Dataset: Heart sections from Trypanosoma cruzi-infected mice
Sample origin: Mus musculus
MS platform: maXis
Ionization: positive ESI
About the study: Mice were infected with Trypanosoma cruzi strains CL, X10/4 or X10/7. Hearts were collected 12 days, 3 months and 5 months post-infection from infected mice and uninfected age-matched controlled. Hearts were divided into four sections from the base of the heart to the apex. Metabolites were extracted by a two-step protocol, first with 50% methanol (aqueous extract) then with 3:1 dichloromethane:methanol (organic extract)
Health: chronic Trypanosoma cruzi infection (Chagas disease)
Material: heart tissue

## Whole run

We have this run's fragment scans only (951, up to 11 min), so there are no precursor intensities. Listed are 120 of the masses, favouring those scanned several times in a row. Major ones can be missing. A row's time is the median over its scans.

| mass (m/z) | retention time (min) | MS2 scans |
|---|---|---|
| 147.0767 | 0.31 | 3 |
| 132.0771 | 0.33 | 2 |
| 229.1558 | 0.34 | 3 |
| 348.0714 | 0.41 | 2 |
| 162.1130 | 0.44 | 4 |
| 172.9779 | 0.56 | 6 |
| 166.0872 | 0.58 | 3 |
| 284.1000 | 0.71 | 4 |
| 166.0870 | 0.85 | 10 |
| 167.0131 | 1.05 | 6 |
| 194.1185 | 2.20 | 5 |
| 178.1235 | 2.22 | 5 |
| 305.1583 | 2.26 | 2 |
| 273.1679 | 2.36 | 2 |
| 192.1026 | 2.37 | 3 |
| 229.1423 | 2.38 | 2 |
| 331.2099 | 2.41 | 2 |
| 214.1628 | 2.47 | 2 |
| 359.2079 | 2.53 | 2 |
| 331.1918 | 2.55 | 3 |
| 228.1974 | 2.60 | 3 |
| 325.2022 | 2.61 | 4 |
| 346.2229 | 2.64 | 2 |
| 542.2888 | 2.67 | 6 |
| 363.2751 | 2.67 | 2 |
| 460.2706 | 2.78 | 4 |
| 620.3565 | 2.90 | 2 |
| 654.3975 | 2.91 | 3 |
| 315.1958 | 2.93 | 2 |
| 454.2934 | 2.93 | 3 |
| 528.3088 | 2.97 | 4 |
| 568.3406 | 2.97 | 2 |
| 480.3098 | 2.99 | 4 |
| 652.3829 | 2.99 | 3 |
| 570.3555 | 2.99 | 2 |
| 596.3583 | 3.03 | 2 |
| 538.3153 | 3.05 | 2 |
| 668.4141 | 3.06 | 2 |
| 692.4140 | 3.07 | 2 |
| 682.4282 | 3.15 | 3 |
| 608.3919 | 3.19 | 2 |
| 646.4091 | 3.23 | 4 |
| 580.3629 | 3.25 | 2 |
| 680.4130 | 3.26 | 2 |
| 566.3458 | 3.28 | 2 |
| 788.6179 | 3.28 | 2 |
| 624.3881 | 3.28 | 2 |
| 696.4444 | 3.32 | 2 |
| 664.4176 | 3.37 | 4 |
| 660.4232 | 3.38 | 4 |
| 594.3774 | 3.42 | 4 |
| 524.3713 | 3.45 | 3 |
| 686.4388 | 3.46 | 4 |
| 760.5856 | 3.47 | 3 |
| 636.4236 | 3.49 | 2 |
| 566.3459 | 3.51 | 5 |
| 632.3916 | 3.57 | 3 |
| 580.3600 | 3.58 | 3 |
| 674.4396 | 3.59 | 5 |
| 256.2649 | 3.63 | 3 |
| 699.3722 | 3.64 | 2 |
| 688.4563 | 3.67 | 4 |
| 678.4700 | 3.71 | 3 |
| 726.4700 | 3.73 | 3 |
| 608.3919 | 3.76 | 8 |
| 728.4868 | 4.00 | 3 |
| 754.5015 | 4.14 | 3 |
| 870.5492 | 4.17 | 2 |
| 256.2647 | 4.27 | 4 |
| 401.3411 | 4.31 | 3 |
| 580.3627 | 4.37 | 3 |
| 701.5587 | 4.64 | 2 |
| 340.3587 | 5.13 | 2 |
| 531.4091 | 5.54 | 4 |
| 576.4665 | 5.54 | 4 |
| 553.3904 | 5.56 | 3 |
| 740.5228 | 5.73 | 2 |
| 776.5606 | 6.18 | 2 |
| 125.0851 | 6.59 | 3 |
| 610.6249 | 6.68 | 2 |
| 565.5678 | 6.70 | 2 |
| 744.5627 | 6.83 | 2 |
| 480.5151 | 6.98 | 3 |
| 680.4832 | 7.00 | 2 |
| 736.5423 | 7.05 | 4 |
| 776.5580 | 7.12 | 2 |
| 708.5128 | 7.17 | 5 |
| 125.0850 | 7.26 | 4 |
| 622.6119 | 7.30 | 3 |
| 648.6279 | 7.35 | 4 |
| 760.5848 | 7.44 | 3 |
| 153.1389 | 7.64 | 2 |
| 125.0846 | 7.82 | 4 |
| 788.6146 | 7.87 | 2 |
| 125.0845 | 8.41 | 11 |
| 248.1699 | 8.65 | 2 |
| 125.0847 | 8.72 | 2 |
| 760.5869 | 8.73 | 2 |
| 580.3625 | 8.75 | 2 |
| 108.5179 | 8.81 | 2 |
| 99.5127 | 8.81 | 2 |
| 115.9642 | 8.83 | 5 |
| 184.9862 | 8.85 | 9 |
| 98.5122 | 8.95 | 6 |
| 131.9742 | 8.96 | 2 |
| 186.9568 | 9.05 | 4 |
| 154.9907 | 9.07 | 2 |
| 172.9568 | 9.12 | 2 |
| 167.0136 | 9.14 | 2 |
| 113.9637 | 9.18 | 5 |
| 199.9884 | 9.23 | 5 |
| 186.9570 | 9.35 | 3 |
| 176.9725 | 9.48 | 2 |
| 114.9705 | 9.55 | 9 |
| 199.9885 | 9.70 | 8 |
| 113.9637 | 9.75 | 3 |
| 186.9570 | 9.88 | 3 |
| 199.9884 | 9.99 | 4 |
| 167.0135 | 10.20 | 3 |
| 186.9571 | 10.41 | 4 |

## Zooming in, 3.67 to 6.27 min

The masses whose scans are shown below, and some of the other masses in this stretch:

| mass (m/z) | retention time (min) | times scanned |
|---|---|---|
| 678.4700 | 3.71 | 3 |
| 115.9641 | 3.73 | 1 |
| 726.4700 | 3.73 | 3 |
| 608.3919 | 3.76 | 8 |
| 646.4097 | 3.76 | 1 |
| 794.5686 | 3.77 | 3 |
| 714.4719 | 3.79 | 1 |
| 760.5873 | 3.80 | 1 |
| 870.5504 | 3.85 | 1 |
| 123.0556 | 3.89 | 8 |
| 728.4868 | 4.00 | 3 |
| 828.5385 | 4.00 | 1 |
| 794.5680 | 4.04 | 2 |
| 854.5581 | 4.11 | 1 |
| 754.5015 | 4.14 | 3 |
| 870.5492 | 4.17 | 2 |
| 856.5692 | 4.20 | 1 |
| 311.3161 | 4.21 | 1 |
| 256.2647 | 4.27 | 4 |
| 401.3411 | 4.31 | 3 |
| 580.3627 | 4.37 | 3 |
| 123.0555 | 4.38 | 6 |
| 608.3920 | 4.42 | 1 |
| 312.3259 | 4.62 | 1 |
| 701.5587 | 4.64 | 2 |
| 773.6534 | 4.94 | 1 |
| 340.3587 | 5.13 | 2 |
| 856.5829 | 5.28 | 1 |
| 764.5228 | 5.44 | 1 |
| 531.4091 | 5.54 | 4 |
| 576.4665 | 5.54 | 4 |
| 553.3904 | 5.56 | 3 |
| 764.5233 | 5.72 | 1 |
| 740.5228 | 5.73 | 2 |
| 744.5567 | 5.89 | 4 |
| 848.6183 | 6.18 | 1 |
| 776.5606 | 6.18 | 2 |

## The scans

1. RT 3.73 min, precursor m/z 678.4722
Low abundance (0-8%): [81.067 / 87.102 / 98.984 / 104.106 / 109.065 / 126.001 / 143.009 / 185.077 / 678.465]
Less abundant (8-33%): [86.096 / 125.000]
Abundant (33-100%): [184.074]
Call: Ion formula C35H69NO9P+; adduct and structure open. (p = 0.98). Likely class: Glycerophospholipids.
Peak formulas, by exact mass:
- m/z 678.465 precursor
- m/z 86.096 C5H12N+

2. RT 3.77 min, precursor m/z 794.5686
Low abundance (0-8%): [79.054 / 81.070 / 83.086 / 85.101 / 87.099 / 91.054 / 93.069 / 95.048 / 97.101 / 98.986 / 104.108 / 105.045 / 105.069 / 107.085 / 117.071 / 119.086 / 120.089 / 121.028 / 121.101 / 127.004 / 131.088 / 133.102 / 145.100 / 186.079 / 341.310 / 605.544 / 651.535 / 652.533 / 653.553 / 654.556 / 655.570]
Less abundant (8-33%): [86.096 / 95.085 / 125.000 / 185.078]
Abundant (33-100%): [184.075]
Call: Ion formula C45H81NO8P+; adduct and structure open. (p = 0.99). Likely class: Glycerophospholipids.
Peak formulas, by exact mass:
- m/z 653.553 C43H73O4+
- m/z 105.069 C8H9+
- m/z 95.085 C7H11+
- m/z 93.069 C7H9+
- m/z 91.054 C7H7+
- m/z 86.096 C5H12N+
- m/z 79.054 C6H7+

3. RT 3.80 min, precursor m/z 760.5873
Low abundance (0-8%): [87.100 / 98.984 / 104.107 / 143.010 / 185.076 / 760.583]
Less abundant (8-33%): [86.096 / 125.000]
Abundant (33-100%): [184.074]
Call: [M+H]+ of PC 34:1, C42H82NO8P (rule-based lipid annotation). Only the total of carbons and double bonds is known.
Peak formulas, by exact mass:
- m/z 760.583 precursor
- m/z 86.096 C5H12N+

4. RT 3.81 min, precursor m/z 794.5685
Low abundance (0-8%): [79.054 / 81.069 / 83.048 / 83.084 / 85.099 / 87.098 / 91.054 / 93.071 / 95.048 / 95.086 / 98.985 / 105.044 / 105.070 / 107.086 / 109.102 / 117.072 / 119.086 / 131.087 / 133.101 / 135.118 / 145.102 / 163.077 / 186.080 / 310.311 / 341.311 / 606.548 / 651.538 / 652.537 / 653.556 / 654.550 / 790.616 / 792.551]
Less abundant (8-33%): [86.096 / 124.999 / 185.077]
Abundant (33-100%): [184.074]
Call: Ion formula C45H81NO8P+; adduct and structure open. (p = 0.99). Likely class: Glycerophospholipids.
Peak formulas, by exact mass:
- m/z 652.537 C39H75NO4P+
- m/z 651.538 C43H71O4+
- m/z 105.070 C8H9+
- m/z 95.086 C7H11+
- m/z 91.054 C7H7+
- m/z 86.096 C5H12N+
- m/z 81.069 C6H9+
- m/z 79.054 C6H7+

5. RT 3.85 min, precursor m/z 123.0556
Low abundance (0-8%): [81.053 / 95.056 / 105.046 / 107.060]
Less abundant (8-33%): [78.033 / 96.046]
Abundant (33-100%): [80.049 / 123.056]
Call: Nicotinamide, NC(=O)c1cccnc1; C6H6N2O, [M+H]+. No standard was run. (p = 0.90). Likely class: Pyridines and derivatives.
Possible structures for C6H6N2O [M+H]+ (probability):
- Nicotinamide, NC(=O)c1cccnc1, p=0.90
- other, p=0.10
Peak formulas, by exact mass:
- m/z 123.056 precursor
- m/z 80.049 C5H6N+
- m/z 78.033 C5H4N+

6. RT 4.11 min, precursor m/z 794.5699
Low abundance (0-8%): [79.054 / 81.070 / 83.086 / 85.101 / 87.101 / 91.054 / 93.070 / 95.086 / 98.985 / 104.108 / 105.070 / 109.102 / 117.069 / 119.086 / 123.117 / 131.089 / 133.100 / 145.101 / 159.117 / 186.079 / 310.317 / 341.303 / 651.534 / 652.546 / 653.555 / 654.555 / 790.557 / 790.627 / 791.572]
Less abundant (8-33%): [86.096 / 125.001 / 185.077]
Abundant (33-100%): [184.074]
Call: Ion formula C45H81NO8P+; adduct and structure open. (p = 0.99). Likely class: Glycerophospholipids.
Peak formulas, by exact mass:
- m/z 653.555 C43H73O4+
- m/z 91.054 C7H7+
- m/z 86.096 C5H12N+
- m/z 81.070 C6H9+

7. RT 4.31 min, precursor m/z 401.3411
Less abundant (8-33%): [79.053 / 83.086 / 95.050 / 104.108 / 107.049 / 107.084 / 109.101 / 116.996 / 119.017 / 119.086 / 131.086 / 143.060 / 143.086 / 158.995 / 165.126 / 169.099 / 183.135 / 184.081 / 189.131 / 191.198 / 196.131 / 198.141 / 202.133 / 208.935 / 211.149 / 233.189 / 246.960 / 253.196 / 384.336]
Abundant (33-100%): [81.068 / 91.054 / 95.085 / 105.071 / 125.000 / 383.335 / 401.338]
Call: Ion formula C27H45O2+; adduct and structure open. (p = 0.98). Likely class: Steroids and steroid derivatives.
Possible structures for C27H44O2 [M+H]+ (probability):
- alfacalcidol, C=C1C(=CC=C2CCCC3(C)C2CCC3C(C)CCCC(C)C)CC(O)CC1O, p=0.47
- cholesta-5,7-dien-3beta,25-diol, CC(CCCC(C)(C)O)C1CCC2C3=CC=C4CC(O)CCC4(C)C3CCC21C, p=0.07
- C=C1CC(O)C(O)CC1=CC=C1CCCC2(C)C1CCC2C(C)CCCC(C)C, p=0.04
- other, p=0.42
Peak formulas, by exact mass:
- m/z 401.338 precursor
- m/z 233.189 C16H25O+
- m/z 211.149 C16H19+
- m/z 165.126 C11H17O+
- m/z 143.086 C11H11+
- m/z 131.086 C10H11+
- m/z 119.086 C9H11+
- m/z 109.101 C8H13+
- m/z 107.084 C8H11+
- m/z 107.049 C7H7O+
- m/z 105.071 C8H9+
- m/z 95.085 C7H11+
- m/z 95.050 C6H7O+
- m/z 91.054 C7H7+
- m/z 83.086 C6H11+
- m/z 79.053 C6H7+

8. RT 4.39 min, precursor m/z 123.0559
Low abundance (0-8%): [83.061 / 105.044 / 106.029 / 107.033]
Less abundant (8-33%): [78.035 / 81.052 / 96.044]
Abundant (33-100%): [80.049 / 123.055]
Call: Nicotinamide, NC(=O)c1cccnc1; C6H6N2O, [M+H]+. No standard was run. (p = 0.90). Likely class: Pyridines and derivatives.
Possible structures for C6H6N2O [M+H]+ (probability):
- Nicotinamide, NC(=O)c1cccnc1, p=0.90
- other, p=0.10
Peak formulas, by exact mass:
- m/z 123.055 precursor
- m/z 106.029 C6H4NO+
- m/z 96.044 C5H6NO+
- m/z 80.049 C5H6N+

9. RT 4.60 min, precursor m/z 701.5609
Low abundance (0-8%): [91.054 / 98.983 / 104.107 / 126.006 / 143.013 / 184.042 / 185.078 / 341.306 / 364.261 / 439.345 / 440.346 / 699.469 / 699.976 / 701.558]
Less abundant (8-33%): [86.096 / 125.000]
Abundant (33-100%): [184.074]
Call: [M+H]+ of SM 34:2;O2, C39H77N2O6P (rule-based lipid annotation).
Peak formulas, by exact mass:
- m/z 701.558 precursor
- m/z 86.096 C5H12N+

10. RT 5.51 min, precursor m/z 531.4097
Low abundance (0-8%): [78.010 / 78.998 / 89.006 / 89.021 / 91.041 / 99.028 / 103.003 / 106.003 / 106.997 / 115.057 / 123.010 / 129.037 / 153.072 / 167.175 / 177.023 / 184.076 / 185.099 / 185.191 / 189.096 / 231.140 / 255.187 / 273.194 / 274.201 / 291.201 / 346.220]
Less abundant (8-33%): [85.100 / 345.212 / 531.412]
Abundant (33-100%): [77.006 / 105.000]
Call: Likely formula C30H58O5S ([M+H]+, ion C30H59O5S+). (p = 0.95). Likely class: Carboxylic acids and derivatives.
Peak formulas, by exact mass:
- m/z 531.412 precursor
- m/z 291.201 C15H31O3S+
- m/z 105.000 C3H5O2S+
- m/z 85.100 C6H13+
- m/z 77.006 C2H5OS+

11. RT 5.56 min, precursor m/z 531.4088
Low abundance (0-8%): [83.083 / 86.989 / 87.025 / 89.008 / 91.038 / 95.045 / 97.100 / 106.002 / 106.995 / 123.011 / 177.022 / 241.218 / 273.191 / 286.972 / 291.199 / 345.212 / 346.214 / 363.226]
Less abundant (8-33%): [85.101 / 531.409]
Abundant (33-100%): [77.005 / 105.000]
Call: Ion formula C30H59O5S+; adduct and structure open. (p = 1.00). Likely class: Carboxylic acids and derivatives.
Peak formulas, by exact mass:
- m/z 531.409 precursor
- m/z 291.199 C15H31O3S+
- m/z 123.011 C3H7O3S+
- m/z 105.000 C3H5O2S+
- m/z 85.101 C6H13+
- m/z 77.005 C2H5OS+

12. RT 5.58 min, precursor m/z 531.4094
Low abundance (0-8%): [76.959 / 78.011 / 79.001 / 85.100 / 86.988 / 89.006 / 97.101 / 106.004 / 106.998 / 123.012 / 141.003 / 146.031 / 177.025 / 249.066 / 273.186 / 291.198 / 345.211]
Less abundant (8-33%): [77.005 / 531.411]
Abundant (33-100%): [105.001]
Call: Likely formula C30H58O5S ([M+H]+, ion C30H59O5S+). (p = 0.97). Likely class: Carboxylic acids and derivatives.
Possible structures for C30H58O5S [M+H]+ (probability):
- Didodecyl 3,3'-sulphinylbispropionate, CCCCCCCCCCCCOC(=O)CC[S+]([O-])CCC(=O)OCCCCCCCCCCCC, p=0.44
- CCCCCCCCCCCCOC(=O)CCSCCC(=O)OCCCCCCC(O)CCCCC, p=0.04
- CCCCCCCCCCCCOC(=O)CCSCC(O)C(=O)OCCCCCCCCCCCC, p=0.03
- CCCCCCCCCCCCOC(=O)CCSCCC(=O)OCCCCCCCCCCCCO (in silico), p=0.03
- other, p=0.46
Peak formulas, by exact mass:
- m/z 531.411 precursor
- m/z 345.211 C18H33O4S+
- m/z 123.012 C3H7O3S+
- m/z 106.998 C2H3O5+
- m/z 105.001 C3H5O2S+
- m/z 77.005 C2H5OS+

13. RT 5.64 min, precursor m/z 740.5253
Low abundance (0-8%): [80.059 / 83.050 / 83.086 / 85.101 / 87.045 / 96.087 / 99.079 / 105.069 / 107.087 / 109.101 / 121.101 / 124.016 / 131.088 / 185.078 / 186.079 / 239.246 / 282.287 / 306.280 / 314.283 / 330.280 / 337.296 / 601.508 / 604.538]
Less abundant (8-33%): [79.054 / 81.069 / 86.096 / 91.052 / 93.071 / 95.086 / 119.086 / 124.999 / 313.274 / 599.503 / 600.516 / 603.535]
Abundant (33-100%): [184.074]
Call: Ion formula C41H75NO8P+; adduct and structure open. (p = 1.00). Likely class: Glycerophospholipids.
Peak formulas, by exact mass:
- m/z 603.535 C39H71O4+
- m/z 599.503 C39H67O4+
- m/z 313.274 C19H37O3+
- m/z 306.280 C20H36NO+
- m/z 121.101 C9H13+
- m/z 119.086 C9H11+
- m/z 109.101 C8H13+
- m/z 105.069 C8H9+
- m/z 95.086 C7H11+
- m/z 93.071 C7H9+
- m/z 86.096 C5H12N+
- m/z 85.101 C6H13+
- m/z 81.069 C6H9+
- m/z 79.054 C6H7+

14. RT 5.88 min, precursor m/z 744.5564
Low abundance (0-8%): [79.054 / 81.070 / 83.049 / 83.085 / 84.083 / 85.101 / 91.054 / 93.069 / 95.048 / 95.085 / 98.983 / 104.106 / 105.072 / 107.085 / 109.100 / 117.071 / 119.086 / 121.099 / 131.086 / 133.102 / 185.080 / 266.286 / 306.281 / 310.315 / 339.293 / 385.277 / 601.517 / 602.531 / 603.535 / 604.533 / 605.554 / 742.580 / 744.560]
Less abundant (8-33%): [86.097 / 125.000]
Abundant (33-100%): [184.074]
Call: Ion formula C41H79NO8P+; adduct and structure open. (p = 0.99). Likely class: Glycerophospholipids.
Peak formulas, by exact mass:
- m/z 744.560 precursor
- m/z 603.535 C39H71O4+
- m/z 95.085 C7H11+
- m/z 91.054 C7H7+
- m/z 86.097 C5H12N+
- m/z 81.070 C6H9+
- m/z 79.054 C6H7+

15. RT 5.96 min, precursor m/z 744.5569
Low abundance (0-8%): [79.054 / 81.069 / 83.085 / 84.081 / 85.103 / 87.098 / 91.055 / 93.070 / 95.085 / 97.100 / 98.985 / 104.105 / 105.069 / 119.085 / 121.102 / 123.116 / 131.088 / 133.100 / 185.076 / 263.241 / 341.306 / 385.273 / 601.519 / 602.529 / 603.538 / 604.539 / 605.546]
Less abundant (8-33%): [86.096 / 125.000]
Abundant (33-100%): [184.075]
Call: Ion formula C41H79NO8P+; adduct and structure open. (p = 0.99). Likely class: Glycerophospholipids.
Peak formulas, by exact mass:
- m/z 603.538 C39H71O4+
- m/z 95.085 C7H11+
- m/z 93.070 C7H9+
- m/z 86.096 C5H12N+
- m/z 83.085 C6H11+
- m/z 81.069 C6H9+
- m/z 79.054 C6H7+

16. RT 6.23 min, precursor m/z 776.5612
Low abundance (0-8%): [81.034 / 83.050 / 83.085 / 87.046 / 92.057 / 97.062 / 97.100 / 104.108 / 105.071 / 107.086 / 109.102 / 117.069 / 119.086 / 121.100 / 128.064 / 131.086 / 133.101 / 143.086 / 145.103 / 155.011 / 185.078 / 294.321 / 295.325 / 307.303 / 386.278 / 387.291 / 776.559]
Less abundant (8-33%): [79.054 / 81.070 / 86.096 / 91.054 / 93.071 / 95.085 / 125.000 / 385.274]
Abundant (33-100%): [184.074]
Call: Ion formula C45H79NO7P+; adduct and structure open. (p = 0.98). Likely class: Glycerophospholipids.
Peak formulas, by exact mass:
- m/z 776.559 precursor
- m/z 131.086 C10H11+
- m/z 119.086 C9H11+
- m/z 105.071 C8H9+
- m/z 95.085 C7H11+
- m/z 93.071 C7H9+
- m/z 91.054 C7H7+
- m/z 86.096 C5H12N+
- m/z 83.085 C6H11+
- m/z 81.070 C6H9+
- m/z 79.054 C6H7+

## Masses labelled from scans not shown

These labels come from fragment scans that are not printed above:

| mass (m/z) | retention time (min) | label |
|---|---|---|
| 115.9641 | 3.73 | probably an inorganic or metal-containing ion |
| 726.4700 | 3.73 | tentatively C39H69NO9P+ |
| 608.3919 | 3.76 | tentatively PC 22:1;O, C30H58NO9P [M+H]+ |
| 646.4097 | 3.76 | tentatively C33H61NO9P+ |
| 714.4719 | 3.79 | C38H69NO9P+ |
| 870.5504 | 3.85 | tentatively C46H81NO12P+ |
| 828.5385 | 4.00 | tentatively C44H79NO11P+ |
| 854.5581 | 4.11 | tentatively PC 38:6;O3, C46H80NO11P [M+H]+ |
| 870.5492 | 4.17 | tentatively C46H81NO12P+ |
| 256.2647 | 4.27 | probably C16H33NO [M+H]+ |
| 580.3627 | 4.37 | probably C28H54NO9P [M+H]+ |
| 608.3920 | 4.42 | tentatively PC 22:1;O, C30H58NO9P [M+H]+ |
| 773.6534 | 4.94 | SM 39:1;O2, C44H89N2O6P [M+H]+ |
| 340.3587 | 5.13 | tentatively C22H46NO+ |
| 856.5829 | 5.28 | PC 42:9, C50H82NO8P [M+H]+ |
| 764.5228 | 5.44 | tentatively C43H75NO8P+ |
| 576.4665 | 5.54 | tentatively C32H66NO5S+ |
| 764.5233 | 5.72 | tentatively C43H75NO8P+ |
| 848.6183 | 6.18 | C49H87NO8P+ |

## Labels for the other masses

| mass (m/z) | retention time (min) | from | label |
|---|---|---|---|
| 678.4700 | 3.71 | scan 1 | C35H69NO9P+ |
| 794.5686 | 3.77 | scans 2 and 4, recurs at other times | C45H81NO8P+ (perhaps background, or a peak's tail) |
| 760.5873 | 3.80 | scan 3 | PC 34:1, C42H82NO8P [M+H]+ |
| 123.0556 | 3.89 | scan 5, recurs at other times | Nicotinamide, C6H6N2O [M+H]+ (perhaps background, or a peak's tail) |
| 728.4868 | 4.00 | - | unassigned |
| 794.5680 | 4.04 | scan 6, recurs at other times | C45H81NO8P+ (perhaps background, or a peak's tail) |
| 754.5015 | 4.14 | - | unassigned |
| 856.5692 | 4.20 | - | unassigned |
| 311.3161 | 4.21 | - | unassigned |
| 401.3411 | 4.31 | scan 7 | C27H45O2+ |
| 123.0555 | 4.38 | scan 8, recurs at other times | Nicotinamide, C6H6N2O [M+H]+ (perhaps background, or a peak's tail) |
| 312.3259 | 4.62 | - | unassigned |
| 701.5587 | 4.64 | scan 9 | SM 34:2;O2, C39H77N2O6P [M+H]+ |
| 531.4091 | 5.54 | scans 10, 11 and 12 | probably C30H58O5S [M+H]+ |
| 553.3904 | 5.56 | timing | probably [M+Na]+ of the molecule that gives 531.4091 (C30H58O5S) |
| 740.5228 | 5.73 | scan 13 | C41H75NO8P+ |
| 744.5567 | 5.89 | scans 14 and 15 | C41H79NO8P+ |
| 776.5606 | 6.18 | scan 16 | C45H79NO7P+ |

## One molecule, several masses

- At 5.54 min, 2 masses probably come from one molecule, C30H58O5S: 531.4091 [M+H]+ and 553.3904 [M+Na]+.